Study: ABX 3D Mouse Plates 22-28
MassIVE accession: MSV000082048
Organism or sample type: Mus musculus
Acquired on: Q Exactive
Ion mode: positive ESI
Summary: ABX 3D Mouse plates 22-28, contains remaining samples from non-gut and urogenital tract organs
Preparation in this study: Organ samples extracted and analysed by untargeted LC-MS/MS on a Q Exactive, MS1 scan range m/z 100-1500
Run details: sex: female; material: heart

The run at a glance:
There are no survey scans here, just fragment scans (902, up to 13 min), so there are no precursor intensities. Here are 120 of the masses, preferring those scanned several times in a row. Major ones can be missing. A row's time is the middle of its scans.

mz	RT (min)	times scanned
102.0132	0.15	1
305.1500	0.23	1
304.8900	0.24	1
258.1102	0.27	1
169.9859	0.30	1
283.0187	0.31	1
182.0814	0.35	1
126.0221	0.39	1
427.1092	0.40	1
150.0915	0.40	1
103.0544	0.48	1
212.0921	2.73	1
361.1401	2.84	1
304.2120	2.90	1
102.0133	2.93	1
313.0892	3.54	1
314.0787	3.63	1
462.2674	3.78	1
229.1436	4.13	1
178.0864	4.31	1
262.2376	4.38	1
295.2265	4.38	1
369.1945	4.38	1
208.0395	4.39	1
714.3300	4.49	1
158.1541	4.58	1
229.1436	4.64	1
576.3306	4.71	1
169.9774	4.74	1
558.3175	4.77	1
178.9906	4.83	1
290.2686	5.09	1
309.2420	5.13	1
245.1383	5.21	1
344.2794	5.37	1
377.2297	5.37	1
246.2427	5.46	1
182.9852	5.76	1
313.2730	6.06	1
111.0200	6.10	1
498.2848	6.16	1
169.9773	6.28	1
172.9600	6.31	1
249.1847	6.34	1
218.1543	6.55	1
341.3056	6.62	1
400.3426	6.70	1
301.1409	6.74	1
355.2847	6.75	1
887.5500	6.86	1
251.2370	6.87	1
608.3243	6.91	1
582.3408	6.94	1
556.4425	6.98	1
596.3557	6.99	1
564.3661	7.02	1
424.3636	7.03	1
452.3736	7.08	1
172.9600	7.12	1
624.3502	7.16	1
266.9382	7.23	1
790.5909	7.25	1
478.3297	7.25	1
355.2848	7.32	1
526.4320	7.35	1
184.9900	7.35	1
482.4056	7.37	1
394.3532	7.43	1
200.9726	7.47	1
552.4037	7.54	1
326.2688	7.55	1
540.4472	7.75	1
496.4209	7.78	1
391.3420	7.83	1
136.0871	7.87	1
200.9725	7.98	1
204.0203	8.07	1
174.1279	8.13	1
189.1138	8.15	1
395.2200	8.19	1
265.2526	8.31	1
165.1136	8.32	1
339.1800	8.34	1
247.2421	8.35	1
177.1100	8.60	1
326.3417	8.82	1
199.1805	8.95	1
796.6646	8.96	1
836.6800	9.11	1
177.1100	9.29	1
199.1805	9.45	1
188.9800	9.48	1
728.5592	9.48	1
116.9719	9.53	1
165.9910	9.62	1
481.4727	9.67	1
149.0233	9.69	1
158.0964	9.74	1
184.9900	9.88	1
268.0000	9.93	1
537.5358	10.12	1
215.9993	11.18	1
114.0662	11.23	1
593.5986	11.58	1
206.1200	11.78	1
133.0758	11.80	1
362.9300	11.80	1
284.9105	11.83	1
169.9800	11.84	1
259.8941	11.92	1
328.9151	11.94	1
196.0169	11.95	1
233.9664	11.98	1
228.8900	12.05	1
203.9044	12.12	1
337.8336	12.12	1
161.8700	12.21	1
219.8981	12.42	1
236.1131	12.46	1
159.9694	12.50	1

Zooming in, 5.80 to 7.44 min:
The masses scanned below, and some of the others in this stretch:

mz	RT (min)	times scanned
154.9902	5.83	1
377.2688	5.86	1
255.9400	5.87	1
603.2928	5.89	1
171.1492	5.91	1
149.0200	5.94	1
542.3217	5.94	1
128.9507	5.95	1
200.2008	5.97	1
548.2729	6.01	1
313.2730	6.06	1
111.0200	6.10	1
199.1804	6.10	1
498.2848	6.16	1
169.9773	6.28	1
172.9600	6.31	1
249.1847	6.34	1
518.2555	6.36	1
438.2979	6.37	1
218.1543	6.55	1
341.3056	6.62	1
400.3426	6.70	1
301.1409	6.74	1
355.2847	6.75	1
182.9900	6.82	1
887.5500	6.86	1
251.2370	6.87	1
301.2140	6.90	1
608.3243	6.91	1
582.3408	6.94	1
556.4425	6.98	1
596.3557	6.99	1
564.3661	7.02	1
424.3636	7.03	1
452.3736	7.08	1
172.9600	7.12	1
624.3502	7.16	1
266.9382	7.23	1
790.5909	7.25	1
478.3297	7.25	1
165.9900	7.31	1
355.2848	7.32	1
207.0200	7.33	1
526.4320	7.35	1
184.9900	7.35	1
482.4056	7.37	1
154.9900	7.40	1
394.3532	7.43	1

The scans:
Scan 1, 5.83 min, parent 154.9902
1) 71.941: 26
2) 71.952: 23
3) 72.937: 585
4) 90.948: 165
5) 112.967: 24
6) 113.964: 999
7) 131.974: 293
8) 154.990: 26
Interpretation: Likely inorganic or metal-containing ion.

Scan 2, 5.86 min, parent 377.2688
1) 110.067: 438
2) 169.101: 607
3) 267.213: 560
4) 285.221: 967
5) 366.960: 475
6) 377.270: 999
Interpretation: Ion formula probably C23H37O4+.
Annotated peaks:
- 377.270 = precursor
- 285.221 = C20H29O+ (C3H8O3 lost)
- 169.101 = C13H13+
Possible structures for C23H36O4 [M+H]+ (probability):
- 0.07 CCOC(=O)C1CCC2C3CCC4CC(O)CCC4(C)C3CCC2(C)C1=O
- 0.05 CCOC(=O)C1(C)CCCC2(C)C1CCC13CC(C)(CCC21)C(O)C3C=O
- 0.88 something else

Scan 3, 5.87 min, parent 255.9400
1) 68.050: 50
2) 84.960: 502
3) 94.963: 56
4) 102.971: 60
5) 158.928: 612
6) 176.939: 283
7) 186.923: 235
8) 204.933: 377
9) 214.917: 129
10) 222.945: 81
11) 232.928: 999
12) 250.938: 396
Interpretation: Likely inorganic or metal-containing ion.

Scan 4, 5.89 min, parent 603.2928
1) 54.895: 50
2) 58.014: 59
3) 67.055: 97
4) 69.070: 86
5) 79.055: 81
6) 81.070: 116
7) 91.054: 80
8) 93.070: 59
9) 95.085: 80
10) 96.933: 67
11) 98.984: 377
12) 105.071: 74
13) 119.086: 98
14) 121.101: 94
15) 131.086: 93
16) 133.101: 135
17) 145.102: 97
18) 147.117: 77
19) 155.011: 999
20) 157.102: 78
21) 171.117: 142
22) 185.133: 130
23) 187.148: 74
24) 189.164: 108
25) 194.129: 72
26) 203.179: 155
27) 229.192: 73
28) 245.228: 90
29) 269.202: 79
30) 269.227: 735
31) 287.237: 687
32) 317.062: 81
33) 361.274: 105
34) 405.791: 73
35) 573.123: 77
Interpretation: Ion formula probably C29H48O11P+.
Annotated peaks:
- 361.274 = C23H37O3+
- 287.237 = C20H31O+
- 269.227 = C20H29+
- 245.228 = C18H29+
- 203.179 = C15H23+
- 189.164 = C14H21+
- 187.148 = C14H19+
- 185.133 = C14H17+
- 171.117 = C13H15+
- 157.102 = C12H13+
- 155.011 = C3H8O5P+
- 147.117 = C11H15+
- 145.102 = C11H13+
- 133.101 = C10H13+
- 131.086 = C10H11+
- 121.101 = C9H13+
- 119.086 = C9H11+
- 105.071 = C8H9+
- 98.984 = H4O4P+
- 95.085 = C7H11+
- 93.070 = C7H9+
- 91.054 = C7H7+
- 81.070 = C6H9+
- 79.055 = C6H7+
- 69.070 = C5H9+
- 67.055 = C5H7+

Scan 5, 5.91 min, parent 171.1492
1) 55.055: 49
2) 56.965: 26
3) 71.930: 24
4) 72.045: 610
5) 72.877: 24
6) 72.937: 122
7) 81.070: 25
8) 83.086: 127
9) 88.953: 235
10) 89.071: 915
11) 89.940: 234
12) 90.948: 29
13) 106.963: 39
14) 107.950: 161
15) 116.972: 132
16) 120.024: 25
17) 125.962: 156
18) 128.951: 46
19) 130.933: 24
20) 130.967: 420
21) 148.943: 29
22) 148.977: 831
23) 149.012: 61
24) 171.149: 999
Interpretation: [M+H]+ of C9H18N2O; best candidate, uncertain: 3-Cyclohexyl-1,1-dimethylurea, CN(C)C(=O)NC1CCCCC1.

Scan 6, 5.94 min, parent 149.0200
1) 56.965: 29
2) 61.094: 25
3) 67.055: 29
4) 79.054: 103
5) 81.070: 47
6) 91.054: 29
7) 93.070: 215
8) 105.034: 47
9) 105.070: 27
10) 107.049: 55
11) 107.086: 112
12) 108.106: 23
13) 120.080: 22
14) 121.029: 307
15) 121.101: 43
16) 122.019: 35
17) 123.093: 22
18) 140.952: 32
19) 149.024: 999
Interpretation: Unknown.

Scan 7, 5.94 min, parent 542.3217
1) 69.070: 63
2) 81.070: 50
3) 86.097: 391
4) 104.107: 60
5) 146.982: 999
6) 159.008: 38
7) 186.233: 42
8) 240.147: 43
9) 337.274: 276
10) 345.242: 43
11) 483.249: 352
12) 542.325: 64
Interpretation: C26H50NNaO7P+; most likely C26H50NO7P as [M+Na]+. No structure assigned. Class: Glycerophospholipids.
Annotated peaks:
- 542.325 = precursor
- 483.249 = C23H41NaO7P+ (C3H9N lost)
- 337.274 = C21H37O3+
- 146.982 = C2H5NaO4P+
- 104.107 = C5H14NO+
- 86.097 = C5H12N+
- 81.070 = C6H9+
- 69.070 = C5H9+

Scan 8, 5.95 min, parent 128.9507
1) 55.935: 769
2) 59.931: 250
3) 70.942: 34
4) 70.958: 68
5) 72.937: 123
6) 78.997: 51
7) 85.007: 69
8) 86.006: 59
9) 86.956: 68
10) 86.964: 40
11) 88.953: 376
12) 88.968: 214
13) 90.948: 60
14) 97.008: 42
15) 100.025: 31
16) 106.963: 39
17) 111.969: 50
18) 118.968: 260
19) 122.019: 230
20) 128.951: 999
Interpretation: Likely inorganic or metal-containing ion.

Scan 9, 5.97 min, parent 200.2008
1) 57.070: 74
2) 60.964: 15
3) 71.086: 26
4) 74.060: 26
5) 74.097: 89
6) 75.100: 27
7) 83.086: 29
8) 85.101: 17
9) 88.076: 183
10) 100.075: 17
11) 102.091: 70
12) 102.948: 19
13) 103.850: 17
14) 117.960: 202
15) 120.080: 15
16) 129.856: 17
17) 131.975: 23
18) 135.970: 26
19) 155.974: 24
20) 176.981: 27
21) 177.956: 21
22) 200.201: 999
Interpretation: C12H26NO+; most likely C12H25NO as [M+H]+. No structure assigned. Class: Fatty Acyls.
Annotated peaks:
- 200.201 = precursor
- 102.091 = C5H12NO+ (C7H14 lost)
- 100.075 = C5H10NO+
- 88.076 = C4H10NO+
- 85.101 = C6H13+
- 83.086 = C6H11+
- 74.097 = C4H12N+
- 74.060 = C3H8NO+
- 71.086 = C5H11+
- 57.070 = C4H9+
Possible structures for C12H25NO [M+H]+ (probability):
- 0.09 N,N-diethyloctanamide, CCCCCCCC(=O)N(CC)CC
- 0.07 Dodecanamide, CCCCCCCCCCCC(N)=O
- 0.84 something else

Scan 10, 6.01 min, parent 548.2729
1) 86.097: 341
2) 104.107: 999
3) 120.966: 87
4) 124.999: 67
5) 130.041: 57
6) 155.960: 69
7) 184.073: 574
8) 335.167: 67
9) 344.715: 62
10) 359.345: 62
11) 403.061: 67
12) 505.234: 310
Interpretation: Tentatively the lipid LPE 22:6 (C27H44NO7P, [M+Na]+). This scan alone may not settle the call.
Annotated peaks:
- 505.234 = C25H39NaO7P+ (C2H5N lost)
- 104.107 = C5H14NO+
- 86.097 = C5H12N+

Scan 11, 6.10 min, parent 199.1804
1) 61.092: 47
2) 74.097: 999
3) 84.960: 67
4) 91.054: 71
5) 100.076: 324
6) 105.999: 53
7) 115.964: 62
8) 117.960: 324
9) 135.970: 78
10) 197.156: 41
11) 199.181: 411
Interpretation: C11H23N2O+; most likely C11H22N2O as [M+H]+. No structure assigned. Class: Organic carbonic acids and derivatives.
Annotated peaks:
- 199.181 = precursor
- 100.076 = C5H10NO+ (C6H13N lost)
- 91.054 = C7H7+
- 74.097 = C4H12N+
Possible structures for C11H22N2O [M+H]+ (probability):
- 0.49 3-cyclohexyl-1,1-diethylurea, CCN(CC)C(=O)NC1CCCCC1
- 0.51 something else

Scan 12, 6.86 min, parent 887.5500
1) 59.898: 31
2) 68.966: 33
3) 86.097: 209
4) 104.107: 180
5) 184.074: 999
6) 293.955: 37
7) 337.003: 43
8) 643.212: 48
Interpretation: Fragments with one fitting formula: 104.107 C5H14NO+, 86.097 C5H12N+.

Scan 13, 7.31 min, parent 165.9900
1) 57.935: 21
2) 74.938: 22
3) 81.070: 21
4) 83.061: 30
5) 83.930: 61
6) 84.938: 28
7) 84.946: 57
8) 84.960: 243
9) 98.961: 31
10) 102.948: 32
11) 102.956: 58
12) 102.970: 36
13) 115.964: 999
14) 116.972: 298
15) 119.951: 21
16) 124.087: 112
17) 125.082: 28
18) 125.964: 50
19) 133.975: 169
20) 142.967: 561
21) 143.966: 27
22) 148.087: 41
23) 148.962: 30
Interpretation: Likely inorganic or metal-containing ion.

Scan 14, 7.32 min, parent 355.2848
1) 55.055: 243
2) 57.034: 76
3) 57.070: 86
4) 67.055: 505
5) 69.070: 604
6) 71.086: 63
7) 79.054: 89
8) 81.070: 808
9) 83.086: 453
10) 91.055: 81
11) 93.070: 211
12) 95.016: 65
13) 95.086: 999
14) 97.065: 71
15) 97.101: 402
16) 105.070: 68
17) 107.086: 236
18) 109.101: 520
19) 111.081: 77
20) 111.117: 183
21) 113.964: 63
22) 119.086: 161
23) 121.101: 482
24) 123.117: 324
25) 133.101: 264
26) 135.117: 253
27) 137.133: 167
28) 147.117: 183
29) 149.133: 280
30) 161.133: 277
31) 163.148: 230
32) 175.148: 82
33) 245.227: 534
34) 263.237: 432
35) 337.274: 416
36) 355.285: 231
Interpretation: C21H39O4+; most likely C21H38O4 as [M+H]+. No structure assigned.
Annotated peaks:
- 355.285 = precursor
- 337.274 = C21H37O3+ (H2O lost)
- 263.237 = C18H31O+ (C3H8O3 lost)
- 245.227 = C18H29+
- 175.148 = C13H19+
- 163.148 = C12H19+
- 161.133 = C12H17+
- 149.133 = C11H17+
- 147.117 = C11H15+
- 137.133 = C10H17+
- 135.117 = C10H15+
- 133.101 = C10H13+
- 123.117 = C9H15+
- 121.101 = C9H13+
- 119.086 = C9H11+
- 111.117 = C8H15+
- 111.081 = C7H11O+
- 109.101 = C8H13+
- 107.086 = C8H11+
- 105.070 = C8H9+
- 97.101 = C7H13+
- 97.065 = C6H9O+
- 95.086 = C7H11+
- 93.070 = C7H9+
- 91.055 = C7H7+
- 83.086 = C6H11+
- 81.070 = C6H9+
- 79.054 = C6H7+
- 71.086 = C5H11+
- 69.070 = C5H9+
- 67.055 = C5H7+
- 57.070 = C4H9+
- 57.034 = C3H5O+
- 55.055 = C4H7+

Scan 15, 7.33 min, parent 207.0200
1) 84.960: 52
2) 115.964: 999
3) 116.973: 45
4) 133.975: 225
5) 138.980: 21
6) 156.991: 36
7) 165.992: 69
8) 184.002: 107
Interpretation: Likely inorganic or metal-containing ion. This scan alone may not settle the call.

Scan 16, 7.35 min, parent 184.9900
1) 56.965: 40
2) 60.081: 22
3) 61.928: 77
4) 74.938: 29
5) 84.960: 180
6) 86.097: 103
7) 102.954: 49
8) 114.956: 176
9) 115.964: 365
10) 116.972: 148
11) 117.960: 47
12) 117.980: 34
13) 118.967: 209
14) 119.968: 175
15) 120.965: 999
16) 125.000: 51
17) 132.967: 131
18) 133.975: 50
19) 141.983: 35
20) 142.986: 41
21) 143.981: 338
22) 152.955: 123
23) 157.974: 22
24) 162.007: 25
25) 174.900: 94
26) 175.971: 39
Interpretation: Likely inorganic or metal-containing ion.

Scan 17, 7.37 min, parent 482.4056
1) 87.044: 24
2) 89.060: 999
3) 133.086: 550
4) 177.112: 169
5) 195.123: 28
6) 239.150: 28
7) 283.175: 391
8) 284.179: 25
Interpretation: C25H56NO7+; most likely C25H52O7 as [M+NH4]+. No structure assigned. Class: Organooxygen compounds.
Annotated peaks:
- 283.175 = C12H27O7+
Possible structures for C25H52O7 [M+NH4]+ (probability):
- 0.27 CCCCCCCCCCCCCOCCOCCOCCOCCOCCOCCO
- 0.08 CCCCCCCCCCCC(C)OCCOCCOCCOCCOCCOCCO (in silico)
- 0.65 something else

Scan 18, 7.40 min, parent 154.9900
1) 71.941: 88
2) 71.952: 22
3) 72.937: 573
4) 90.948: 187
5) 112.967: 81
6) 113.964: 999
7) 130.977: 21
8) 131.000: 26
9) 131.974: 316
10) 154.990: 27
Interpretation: Likely inorganic or metal-containing ion.

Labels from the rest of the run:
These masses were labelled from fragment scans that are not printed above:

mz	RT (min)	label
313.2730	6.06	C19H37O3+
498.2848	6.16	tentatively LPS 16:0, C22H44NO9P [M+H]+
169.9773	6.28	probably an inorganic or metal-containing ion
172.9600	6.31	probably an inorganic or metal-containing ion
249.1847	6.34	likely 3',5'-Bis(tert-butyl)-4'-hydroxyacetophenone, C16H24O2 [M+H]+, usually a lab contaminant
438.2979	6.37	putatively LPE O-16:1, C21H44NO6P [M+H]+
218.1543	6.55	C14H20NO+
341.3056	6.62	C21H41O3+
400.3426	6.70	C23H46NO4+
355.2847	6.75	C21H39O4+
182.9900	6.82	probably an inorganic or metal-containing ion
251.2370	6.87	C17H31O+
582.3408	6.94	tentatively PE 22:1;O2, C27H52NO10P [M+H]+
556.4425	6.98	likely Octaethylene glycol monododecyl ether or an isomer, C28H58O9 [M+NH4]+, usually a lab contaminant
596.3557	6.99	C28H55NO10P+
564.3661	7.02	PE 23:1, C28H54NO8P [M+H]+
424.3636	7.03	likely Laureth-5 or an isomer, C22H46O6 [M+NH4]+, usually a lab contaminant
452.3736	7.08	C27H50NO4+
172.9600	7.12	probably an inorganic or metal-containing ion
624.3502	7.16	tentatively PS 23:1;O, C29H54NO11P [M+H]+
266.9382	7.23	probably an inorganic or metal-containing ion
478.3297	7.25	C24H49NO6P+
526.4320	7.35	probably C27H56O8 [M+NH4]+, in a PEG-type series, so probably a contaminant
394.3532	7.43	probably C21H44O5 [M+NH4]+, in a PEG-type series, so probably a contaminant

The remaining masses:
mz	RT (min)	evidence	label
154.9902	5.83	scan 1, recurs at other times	probably an inorganic or metal-containing ion (perhaps background, or a peak's tail)
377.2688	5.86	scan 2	tentatively C23H37O4+
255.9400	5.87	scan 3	probably an inorganic or metal-containing ion
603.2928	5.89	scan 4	tentatively C29H48O11P+
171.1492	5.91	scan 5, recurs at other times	tentatively 3-Cyclohexyl-1,1-dimethylurea, C9H18N2O [M+H]+ (perhaps background, or a peak's tail)
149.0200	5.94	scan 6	unknown
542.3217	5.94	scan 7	probably C26H50NO7P [M+Na]+
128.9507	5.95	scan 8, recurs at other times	probably an inorganic or metal-containing ion (perhaps background, or a peak's tail)
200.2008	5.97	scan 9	probably C12H25NO [M+H]+
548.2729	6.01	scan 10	tentatively LPE 22:6, C27H44NO7P [M+Na]+
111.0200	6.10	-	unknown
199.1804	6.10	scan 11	probably C11H22N2O [M+H]+
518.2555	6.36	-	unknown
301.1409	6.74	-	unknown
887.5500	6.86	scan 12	unknown
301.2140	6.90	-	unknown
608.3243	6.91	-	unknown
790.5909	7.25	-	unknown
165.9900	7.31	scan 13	probably an inorganic or metal-containing ion
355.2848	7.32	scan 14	probably C21H38O4 [M+H]+
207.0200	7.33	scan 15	probably an inorganic or metal-containing ion
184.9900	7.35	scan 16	probably an inorganic or metal-containing ion
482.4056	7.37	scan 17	probably C25H52O7 [M+NH4]+, in a PEG-type series, so probably a contaminant
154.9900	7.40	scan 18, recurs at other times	probably an inorganic or metal-containing ion (perhaps background, or a peak's tail)